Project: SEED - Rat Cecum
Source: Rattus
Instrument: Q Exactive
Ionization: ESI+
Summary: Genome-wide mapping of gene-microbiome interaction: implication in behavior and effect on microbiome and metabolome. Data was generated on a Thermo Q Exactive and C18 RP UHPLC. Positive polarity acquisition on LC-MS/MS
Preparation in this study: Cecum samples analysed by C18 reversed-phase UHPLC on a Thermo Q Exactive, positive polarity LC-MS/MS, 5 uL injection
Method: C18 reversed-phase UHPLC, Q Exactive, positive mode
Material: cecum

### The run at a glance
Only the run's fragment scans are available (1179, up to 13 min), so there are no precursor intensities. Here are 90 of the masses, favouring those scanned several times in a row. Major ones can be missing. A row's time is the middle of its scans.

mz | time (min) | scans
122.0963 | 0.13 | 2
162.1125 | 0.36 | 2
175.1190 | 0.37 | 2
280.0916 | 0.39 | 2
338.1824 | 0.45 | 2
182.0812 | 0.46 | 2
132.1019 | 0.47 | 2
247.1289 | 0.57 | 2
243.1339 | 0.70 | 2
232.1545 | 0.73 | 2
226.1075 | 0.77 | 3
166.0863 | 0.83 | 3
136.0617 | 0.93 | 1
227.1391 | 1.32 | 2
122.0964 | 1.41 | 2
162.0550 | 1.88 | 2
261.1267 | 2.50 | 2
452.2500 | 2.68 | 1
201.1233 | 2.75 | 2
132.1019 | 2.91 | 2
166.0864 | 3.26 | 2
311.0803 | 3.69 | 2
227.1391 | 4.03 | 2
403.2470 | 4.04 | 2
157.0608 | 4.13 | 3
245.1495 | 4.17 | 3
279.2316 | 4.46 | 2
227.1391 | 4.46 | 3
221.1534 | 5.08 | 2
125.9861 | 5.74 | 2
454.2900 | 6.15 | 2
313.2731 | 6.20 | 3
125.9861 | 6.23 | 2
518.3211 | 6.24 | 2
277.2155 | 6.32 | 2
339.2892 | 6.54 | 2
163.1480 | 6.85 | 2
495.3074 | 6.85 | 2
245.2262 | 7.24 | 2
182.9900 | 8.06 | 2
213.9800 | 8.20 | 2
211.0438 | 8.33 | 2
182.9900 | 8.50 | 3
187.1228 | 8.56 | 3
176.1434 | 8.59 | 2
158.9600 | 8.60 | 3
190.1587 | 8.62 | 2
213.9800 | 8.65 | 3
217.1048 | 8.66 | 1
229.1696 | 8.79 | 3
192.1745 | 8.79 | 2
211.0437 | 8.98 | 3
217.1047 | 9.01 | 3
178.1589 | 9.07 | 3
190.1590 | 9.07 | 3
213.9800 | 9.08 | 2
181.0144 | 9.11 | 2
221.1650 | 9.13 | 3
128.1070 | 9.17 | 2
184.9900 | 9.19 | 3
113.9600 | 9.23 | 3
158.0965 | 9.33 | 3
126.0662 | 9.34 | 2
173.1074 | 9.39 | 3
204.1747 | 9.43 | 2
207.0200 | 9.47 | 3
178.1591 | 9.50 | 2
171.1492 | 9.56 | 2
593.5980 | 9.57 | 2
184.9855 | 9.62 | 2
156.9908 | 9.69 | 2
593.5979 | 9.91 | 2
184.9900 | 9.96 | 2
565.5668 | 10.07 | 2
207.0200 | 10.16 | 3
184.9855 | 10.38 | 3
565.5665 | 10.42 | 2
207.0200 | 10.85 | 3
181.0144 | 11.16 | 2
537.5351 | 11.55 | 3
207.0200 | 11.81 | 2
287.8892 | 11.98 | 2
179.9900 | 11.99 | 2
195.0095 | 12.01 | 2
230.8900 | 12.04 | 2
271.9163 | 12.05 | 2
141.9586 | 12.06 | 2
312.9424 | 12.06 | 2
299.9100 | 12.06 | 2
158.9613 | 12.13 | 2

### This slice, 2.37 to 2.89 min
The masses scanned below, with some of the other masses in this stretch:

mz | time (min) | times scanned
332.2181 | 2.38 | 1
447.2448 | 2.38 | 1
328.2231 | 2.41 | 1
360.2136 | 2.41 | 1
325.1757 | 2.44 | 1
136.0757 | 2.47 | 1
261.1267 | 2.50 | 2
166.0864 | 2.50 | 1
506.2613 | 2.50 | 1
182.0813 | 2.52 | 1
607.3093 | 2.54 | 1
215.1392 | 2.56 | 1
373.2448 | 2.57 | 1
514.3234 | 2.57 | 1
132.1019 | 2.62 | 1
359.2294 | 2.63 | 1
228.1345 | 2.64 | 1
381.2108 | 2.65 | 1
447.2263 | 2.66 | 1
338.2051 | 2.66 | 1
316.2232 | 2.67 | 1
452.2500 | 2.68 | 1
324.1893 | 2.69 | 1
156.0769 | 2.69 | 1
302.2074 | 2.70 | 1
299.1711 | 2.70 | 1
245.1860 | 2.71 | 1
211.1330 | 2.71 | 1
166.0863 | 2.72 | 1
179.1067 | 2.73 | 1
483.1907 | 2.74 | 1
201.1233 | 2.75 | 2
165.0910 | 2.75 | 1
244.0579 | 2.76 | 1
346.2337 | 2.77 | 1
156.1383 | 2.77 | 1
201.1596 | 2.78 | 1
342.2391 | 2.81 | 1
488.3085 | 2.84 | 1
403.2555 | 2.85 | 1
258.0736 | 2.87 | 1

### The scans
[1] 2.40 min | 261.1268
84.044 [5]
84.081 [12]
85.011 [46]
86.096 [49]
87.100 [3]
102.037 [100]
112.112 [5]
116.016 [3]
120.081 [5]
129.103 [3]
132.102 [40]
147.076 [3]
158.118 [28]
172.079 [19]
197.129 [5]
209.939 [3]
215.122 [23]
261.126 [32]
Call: Likely formula C11H20N2O3S ([M+H]+, ion C11H21N2O3S+).
Peaks: 84.044 C4H6NO+; 84.081 C5H10N+; 85.011 C4H5S+; 86.096 C5H12N+; 102.037 C4H8NS+; 112.112 C7H14N+; 120.081 C8H10N+; 132.102 C6H14NO2+; 158.118 C8H16NO2+; 172.079 C8H14NOS+ (C3H7NO2 lost); 197.129 C10H17N2O2+ (CH4OS lost); 215.122 C10H19N2OS+ (CH2O2 lost); 261.126 C11H21N2O3S+ (precursor)

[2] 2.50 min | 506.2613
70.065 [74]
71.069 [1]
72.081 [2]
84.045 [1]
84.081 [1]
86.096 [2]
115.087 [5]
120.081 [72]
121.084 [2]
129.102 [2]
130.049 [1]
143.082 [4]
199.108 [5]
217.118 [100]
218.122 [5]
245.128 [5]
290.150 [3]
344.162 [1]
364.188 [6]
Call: Likely formula C24H35N5O7 ([M+H]+, ion C24H36N5O7+).
Candidates for C24H35N5O7 [M+H]+, with the chance of each: CC(N)C(=O)NC(C)C(=O)NC(Cc1ccccc1)C(=O)N1CCCC1C(=O)NC(C(=O)O)C(C)O (in silico), p=0.17; none of these, p=0.83
Peaks: 70.065 C4H8N+; 115.087 C5H11N2O+; 120.081 C8H10N+; 199.108 C9H15N2O3+; 217.118 C9H17N2O4+; 245.128 C14H17N2O2+

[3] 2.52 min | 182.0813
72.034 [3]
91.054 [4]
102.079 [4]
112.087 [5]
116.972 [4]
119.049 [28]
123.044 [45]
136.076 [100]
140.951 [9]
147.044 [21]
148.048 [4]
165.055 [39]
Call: [M+H]+, C9H11NO3, NC(Cc1ccc(O)cc1)C(=O)O, Tyrosine [level 2].
Peaks: 91.054 C7H7+ (C2H5NO3 lost); 119.049 C8H7O+ (CH5NO2 lost); 123.044 C7H7O2+ (C2H5NO lost); 136.076 C8H10NO+ (CH2O2 lost); 147.044 C9H7O2+ (H2O + NH3 lost); 165.055 C9H9O3+ (NH3 lost)

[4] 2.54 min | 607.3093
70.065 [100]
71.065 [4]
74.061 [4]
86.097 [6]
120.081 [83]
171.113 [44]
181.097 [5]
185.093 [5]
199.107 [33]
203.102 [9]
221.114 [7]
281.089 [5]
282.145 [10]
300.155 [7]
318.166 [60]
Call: Composition C28H43N6O9+; not identified further.
Peaks: 70.065 C4H8N+; 74.061 C3H8NO+; 86.097 C5H12N+; 120.081 C8H10N+; 171.113 C8H15N2O2+; 181.097 C9H13N2O2+; 199.107 C9H15N2O3+; 203.102 C8H15N2O4+; 281.089 C11H13N4O5+; 282.145 C13H20N3O4+; 300.155 C13H22N3O5+; 318.166 C13H24N3O6+

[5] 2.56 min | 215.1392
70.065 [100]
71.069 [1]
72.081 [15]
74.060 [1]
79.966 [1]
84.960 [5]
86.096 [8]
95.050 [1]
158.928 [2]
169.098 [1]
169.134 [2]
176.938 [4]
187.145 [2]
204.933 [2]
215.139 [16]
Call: C10H18N2O3, [M+H]+: H-Pro-Val-OH or an isomer (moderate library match). CC(C)C(NC(=O)C1CCCN1)C(=O)O.
Peaks: 70.065 C4H8N+; 72.081 C4H10N+; 74.060 C3H8NO+; 86.096 C5H12N+; 169.134 C9H17N2O+ (CH2O2 lost); 187.145 C9H19N2O2+ (CO lost); 215.139 C10H19N2O3+ (precursor)

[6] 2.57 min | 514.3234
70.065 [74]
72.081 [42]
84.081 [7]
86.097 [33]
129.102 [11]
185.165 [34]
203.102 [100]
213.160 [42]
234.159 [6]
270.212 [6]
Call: Ion formula probably C24H44N5O7+.
Peaks: 70.065 C4H8N+; 72.081 C4H10N+; 84.081 C5H10N+; 86.097 C5H12N+; 129.102 C6H13N2O+; 185.165 C10H21N2O+; 203.102 C8H15N2O4+; 213.160 C11H21N2O2+; 234.159 C13H20N3O+

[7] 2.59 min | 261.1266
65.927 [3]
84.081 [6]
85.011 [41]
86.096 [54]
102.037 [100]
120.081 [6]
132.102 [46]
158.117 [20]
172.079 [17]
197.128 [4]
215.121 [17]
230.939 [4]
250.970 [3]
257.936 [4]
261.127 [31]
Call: Likely formula C11H20N2O3S ([M+H]+, ion C11H21N2O3S+).
Peaks: 84.081 C5H10N+; 85.011 C4H5S+; 86.096 C5H12N+; 102.037 C4H8NS+; 120.081 C8H10N+; 132.102 C6H14NO2+; 158.117 C8H16NO2+; 172.079 C8H14NOS+ (C3H7NO2 lost); 215.121 C10H19N2OS+ (CH2O2 lost); 261.127 C11H21N2O3S+ (precursor)

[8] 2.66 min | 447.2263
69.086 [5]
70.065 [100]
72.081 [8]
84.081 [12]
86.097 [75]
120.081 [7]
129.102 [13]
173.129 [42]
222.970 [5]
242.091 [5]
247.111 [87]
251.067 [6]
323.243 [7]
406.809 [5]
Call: Ion formula probably C19H35N4O6S+.
Peaks: 70.065 C4H8N+; 72.081 C4H10N+; 84.081 C5H10N+; 86.097 C5H12N+; 120.081 C8H10N+; 129.102 C6H13N2O+; 173.129 C8H17N2O2+; 247.111 C10H19N2O3S+

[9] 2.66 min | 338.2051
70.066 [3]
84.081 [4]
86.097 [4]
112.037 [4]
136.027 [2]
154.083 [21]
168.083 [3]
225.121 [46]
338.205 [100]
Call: Likely formula C15H29N3O4 ([M+Na]+, ion C15H29N3NaO4+).
Peaks: 70.066 C4H8N+; 84.081 C5H10N+; 86.097 C5H12N+; 112.037 C3H7NNaO2+; 154.083 C6H13NNaO2+; 225.121 C9H18N2NaO3+; 338.205 C15H29N3NaO4+ (precursor)

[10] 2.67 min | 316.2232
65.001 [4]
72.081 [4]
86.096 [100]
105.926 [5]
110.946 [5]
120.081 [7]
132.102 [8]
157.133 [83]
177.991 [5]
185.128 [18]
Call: Appears at about the same time as scan 9, and together they fit one molecule, C15H29N3O4, as [M+Na]+ there and [M+H]+ here. So this ion is probably C15H30N3O4+.
Candidates for C15H29N3O4 [M+H]+, with the chance of each: Ala-Ile-Ile, CCC(C)C(NC(=O)C(NC(=O)C(C)N)C(C)CC)C(=O)O, p=0.08; Ala-Ile-Leu, CCC(C)C(NC(=O)C(C)N)C(=O)NC(CC(C)C)C(=O)O, p=0.06; Ala-Leu-Ile, CCC(C)C(NC(=O)C(CC(C)C)NC(=O)C(C)N)C(=O)O, p=0.05; Ala-Leu-Leu, CC(C)CC(NC(=O)C(CC(C)C)NC(=O)C(C)N)C(=O)O, p=0.03; none of these, p=0.78
Peaks: 72.081 C4H10N+; 86.096 C5H12N+; 120.081 C8H10N+; 132.102 C6H14NO2+; 157.133 C8H17N2O+; 185.128 C9H17N2O2+

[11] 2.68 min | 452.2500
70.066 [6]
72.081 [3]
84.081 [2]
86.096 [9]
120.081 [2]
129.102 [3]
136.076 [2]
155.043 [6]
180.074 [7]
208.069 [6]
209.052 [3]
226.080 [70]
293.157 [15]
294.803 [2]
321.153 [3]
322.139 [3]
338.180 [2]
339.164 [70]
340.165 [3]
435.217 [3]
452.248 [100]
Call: Likely formula C19H35N5O6 ([M+Na]+, ion C19H35N5NaO6+).
Peaks: 70.066 C4H8N+; 86.096 C5H12N+; 129.102 C6H13N2O+; 155.043 C4H8N2NaO3+; 180.074 C6H11N3NaO2+; 208.069 C7H11N3NaO3+; 226.080 C7H13N3NaO4+; 293.157 C12H22N4NaO3+; 321.153 C13H22N4NaO4+; 339.164 C13H24N4NaO5+; 452.248 C19H35N5NaO6+ (precursor)

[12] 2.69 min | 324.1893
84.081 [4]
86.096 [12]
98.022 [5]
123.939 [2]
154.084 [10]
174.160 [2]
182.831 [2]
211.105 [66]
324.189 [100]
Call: Likely formula C14H27N3O4 ([M+Na]+, ion C14H27N3NaO4+).
Peaks: 84.081 C5H10N+; 86.096 C5H12N+; 98.022 C2H5NNaO2+; 154.084 C6H13NNaO2+; 211.105 C8H16N2NaO3+; 324.189 C14H27N3NaO4+ (precursor)

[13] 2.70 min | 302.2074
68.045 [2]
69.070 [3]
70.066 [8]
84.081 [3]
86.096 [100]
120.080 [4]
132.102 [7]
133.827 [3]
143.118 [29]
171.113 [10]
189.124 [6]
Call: Comes out with scan 12, and the two masses fit one molecule, C14H27N3O4, as [M+Na]+ there and [M+H]+ here. That would make the ion C14H28N3O4+.
Peaks: 70.066 C4H8N+; 86.096 C5H12N+; 120.080 C8H10N+; 132.102 C6H14NO2+; 143.118 C7H15N2O+; 171.113 C8H15N2O2+; 189.124 C8H17N2O3+

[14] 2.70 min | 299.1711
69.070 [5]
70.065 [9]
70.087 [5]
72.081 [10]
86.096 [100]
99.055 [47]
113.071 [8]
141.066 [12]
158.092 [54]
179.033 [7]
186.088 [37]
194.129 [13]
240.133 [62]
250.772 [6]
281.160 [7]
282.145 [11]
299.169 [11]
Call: Composition C13H23N4O4+; not identified further.
Peaks: 69.070 C5H9+; 70.065 C4H8N+; 72.081 C4H10N+; 86.096 C5H12N+; 99.055 C4H7N2O+; 113.071 C5H9N2O+; 141.066 C6H9N2O2+; 158.092 C6H12N3O2+; 186.088 C7H12N3O3+; 194.129 C10H16N3O+; 240.133 C11H18N3O3+ (C2H5NO lost); 281.160 C13H21N4O3+ (H2O lost); 282.145 C13H20N3O4+ (NH3 lost); 299.169 C13H23N4O4+ (precursor)

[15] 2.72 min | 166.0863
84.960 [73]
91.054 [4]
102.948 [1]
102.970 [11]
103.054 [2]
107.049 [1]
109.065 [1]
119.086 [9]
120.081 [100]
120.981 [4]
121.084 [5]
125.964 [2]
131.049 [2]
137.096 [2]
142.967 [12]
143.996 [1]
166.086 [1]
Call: Likely formula C9H11NO2 ([M+H]+, ion C9H12NO2+).
Candidates for C9H11NO2 [M+H]+, with the chance of each: Phenylalanine, NC(Cc1ccccc1)C(=O)O, p=0.27; none of these, p=0.73
Peaks: 120.081 C8H10N+ (CH2O2 lost); 166.086 C9H12NO2+ (precursor)

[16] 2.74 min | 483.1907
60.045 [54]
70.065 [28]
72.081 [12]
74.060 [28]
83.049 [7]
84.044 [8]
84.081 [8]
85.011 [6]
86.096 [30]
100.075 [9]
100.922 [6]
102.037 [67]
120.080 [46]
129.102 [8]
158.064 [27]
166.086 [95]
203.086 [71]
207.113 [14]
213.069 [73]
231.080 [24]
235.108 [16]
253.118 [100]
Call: Ion formula probably C21H31N4O7S+.
Peaks: 60.045 C2H6NO+; 70.065 C4H8N+; 72.081 C4H10N+; 74.060 C3H8NO+; 83.049 C5H7O+; 84.044 C4H6NO+; 84.081 C5H10N+; 85.011 C4H5S+; 86.096 C5H12N+; 100.075 C5H10NO+; 102.037 C4H8NS+; 120.080 C8H10N+; 129.102 C6H13N2O+; 158.064 C7H12NOS+; 166.086 C9H12NO2+; 203.086 C16H11+; 207.113 C11H15N2O2+; 235.108 C12H15N2O3+; 253.118 C12H17N2O4+

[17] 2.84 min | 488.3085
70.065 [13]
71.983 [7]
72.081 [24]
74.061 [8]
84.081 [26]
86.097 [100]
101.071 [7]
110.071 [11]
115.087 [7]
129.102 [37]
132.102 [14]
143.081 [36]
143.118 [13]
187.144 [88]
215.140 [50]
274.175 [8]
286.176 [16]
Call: Ion formula probably C22H42N5O7+. This ion alone may not settle the call.
Peaks: 70.065 C4H8N+; 72.081 C4H10N+; 74.061 C3H8NO+; 84.081 C5H10N+; 86.097 C5H12N+; 101.071 C4H9N2O+; 110.071 C5H8N3+; 115.087 C5H11N2O+; 129.102 C6H13N2O+; 132.102 C6H14NO2+; 143.081 C6H11N2O2+; 143.118 C7H15N2O+; 187.144 C9H19N2O2+; 215.140 C10H19N2O3+; 274.175 C12H24N3O4+; 286.176 C13H24N3O4+

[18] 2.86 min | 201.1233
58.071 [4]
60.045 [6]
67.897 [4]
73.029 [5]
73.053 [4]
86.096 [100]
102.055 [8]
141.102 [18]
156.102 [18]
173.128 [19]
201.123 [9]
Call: Likely formula C9H16N2O3 ([M+H]+, ion C9H17N2O3+). Likely class: Carboxylic acids and derivatives.
Candidates for C9H16N2O3 [M+H]+, with the chance of each: Cyclo-(Ile-Ser), CCC(C)C1NC(=O)C(CO)NC1=O, p=0.21; CC(C)CC1N=C(O)C(CO)N=C1O, p=0.19; none of these, p=0.60
Peaks: 60.045 C2H6NO+; 73.029 C3H5O2+; 86.096 C5H12N+; 102.055 C4H8NO2+ (C5H9NO lost); 141.102 C7H13N2O+ (C2H4O2 lost); 156.102 C8H14NO2+ (CH3NO lost); 173.128 C8H17N2O2+ (CO lost); 201.123 C9H17N2O3+ (precursor)

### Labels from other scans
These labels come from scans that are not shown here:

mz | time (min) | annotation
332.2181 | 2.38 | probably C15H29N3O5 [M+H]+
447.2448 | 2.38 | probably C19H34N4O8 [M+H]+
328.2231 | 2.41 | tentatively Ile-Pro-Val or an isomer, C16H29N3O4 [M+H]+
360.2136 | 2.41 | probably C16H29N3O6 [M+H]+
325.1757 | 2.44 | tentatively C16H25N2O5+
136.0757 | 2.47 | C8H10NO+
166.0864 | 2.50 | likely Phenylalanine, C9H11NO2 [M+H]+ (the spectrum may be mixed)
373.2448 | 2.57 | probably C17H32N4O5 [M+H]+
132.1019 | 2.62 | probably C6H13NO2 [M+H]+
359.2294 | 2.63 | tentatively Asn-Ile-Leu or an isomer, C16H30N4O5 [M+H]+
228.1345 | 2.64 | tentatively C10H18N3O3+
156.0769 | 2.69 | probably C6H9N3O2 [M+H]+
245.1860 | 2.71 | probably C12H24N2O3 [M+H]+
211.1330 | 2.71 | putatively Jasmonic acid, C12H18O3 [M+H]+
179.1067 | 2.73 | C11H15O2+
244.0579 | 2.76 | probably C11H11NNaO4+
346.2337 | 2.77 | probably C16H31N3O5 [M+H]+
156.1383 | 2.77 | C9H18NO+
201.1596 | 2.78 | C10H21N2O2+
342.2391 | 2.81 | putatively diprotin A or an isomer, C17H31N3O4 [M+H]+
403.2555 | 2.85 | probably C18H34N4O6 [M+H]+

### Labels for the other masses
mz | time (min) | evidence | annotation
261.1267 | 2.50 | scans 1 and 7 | probably C11H20N2O3S [M+H]+
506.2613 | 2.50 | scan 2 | probably C24H35N5O7 [M+H]+
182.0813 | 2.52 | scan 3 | putatively Tyrosine, C9H11NO3 [M+H]+
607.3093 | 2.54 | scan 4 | C28H43N6O9+
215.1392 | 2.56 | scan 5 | tentatively H-Pro-Val-OH or an isomer, C10H18N2O3 [M+H]+
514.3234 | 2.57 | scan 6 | tentatively C24H44N5O7+
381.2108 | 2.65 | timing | probably [M+Na]+ of the molecule that gives 359.2294 (tentatively Asn-Ile-Leu or an isomer)
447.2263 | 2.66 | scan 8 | tentatively C19H35N4O6S+
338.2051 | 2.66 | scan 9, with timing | probably [M+Na]+ of the molecule that gives 316.2232 (C15H29N3O4)
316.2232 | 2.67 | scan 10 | probably C15H29N3O4 [M+H]+
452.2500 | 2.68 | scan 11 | probably C19H35N5O6 [M+Na]+
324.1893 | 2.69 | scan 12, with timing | probably [M+Na]+ of the molecule that gives 302.2074 (C14H27N3O4)
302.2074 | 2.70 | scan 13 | probably C14H27N3O4 [M+H]+
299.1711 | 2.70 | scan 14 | C13H23N4O4+
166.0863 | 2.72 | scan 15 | probably C9H11NO2 [M+H]+
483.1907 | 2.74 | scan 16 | tentatively C21H31N4O7S+
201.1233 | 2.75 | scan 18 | probably C9H16N2O3 [M+H]+
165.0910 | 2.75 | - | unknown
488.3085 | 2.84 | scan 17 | tentatively C22H42N5O7+
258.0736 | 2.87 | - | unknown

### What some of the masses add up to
- At 2.63 min, 2 masses probably come from one molecule, tentatively Asn-Ile-Leu or an isomer (C16H30N4O5): 359.2294 [M+H]+ and 381.2108 [M+Na]+.
- At 2.67 min, 2 masses probably come from one molecule, C15H29N3O4: 316.2232 [M+H]+ and 338.2051 [M+Na]+.
- At 2.70 min, 2 masses probably come from one molecule, C14H27N3O4: 302.2074 [M+H]+ and 324.1893 [M+Na]+.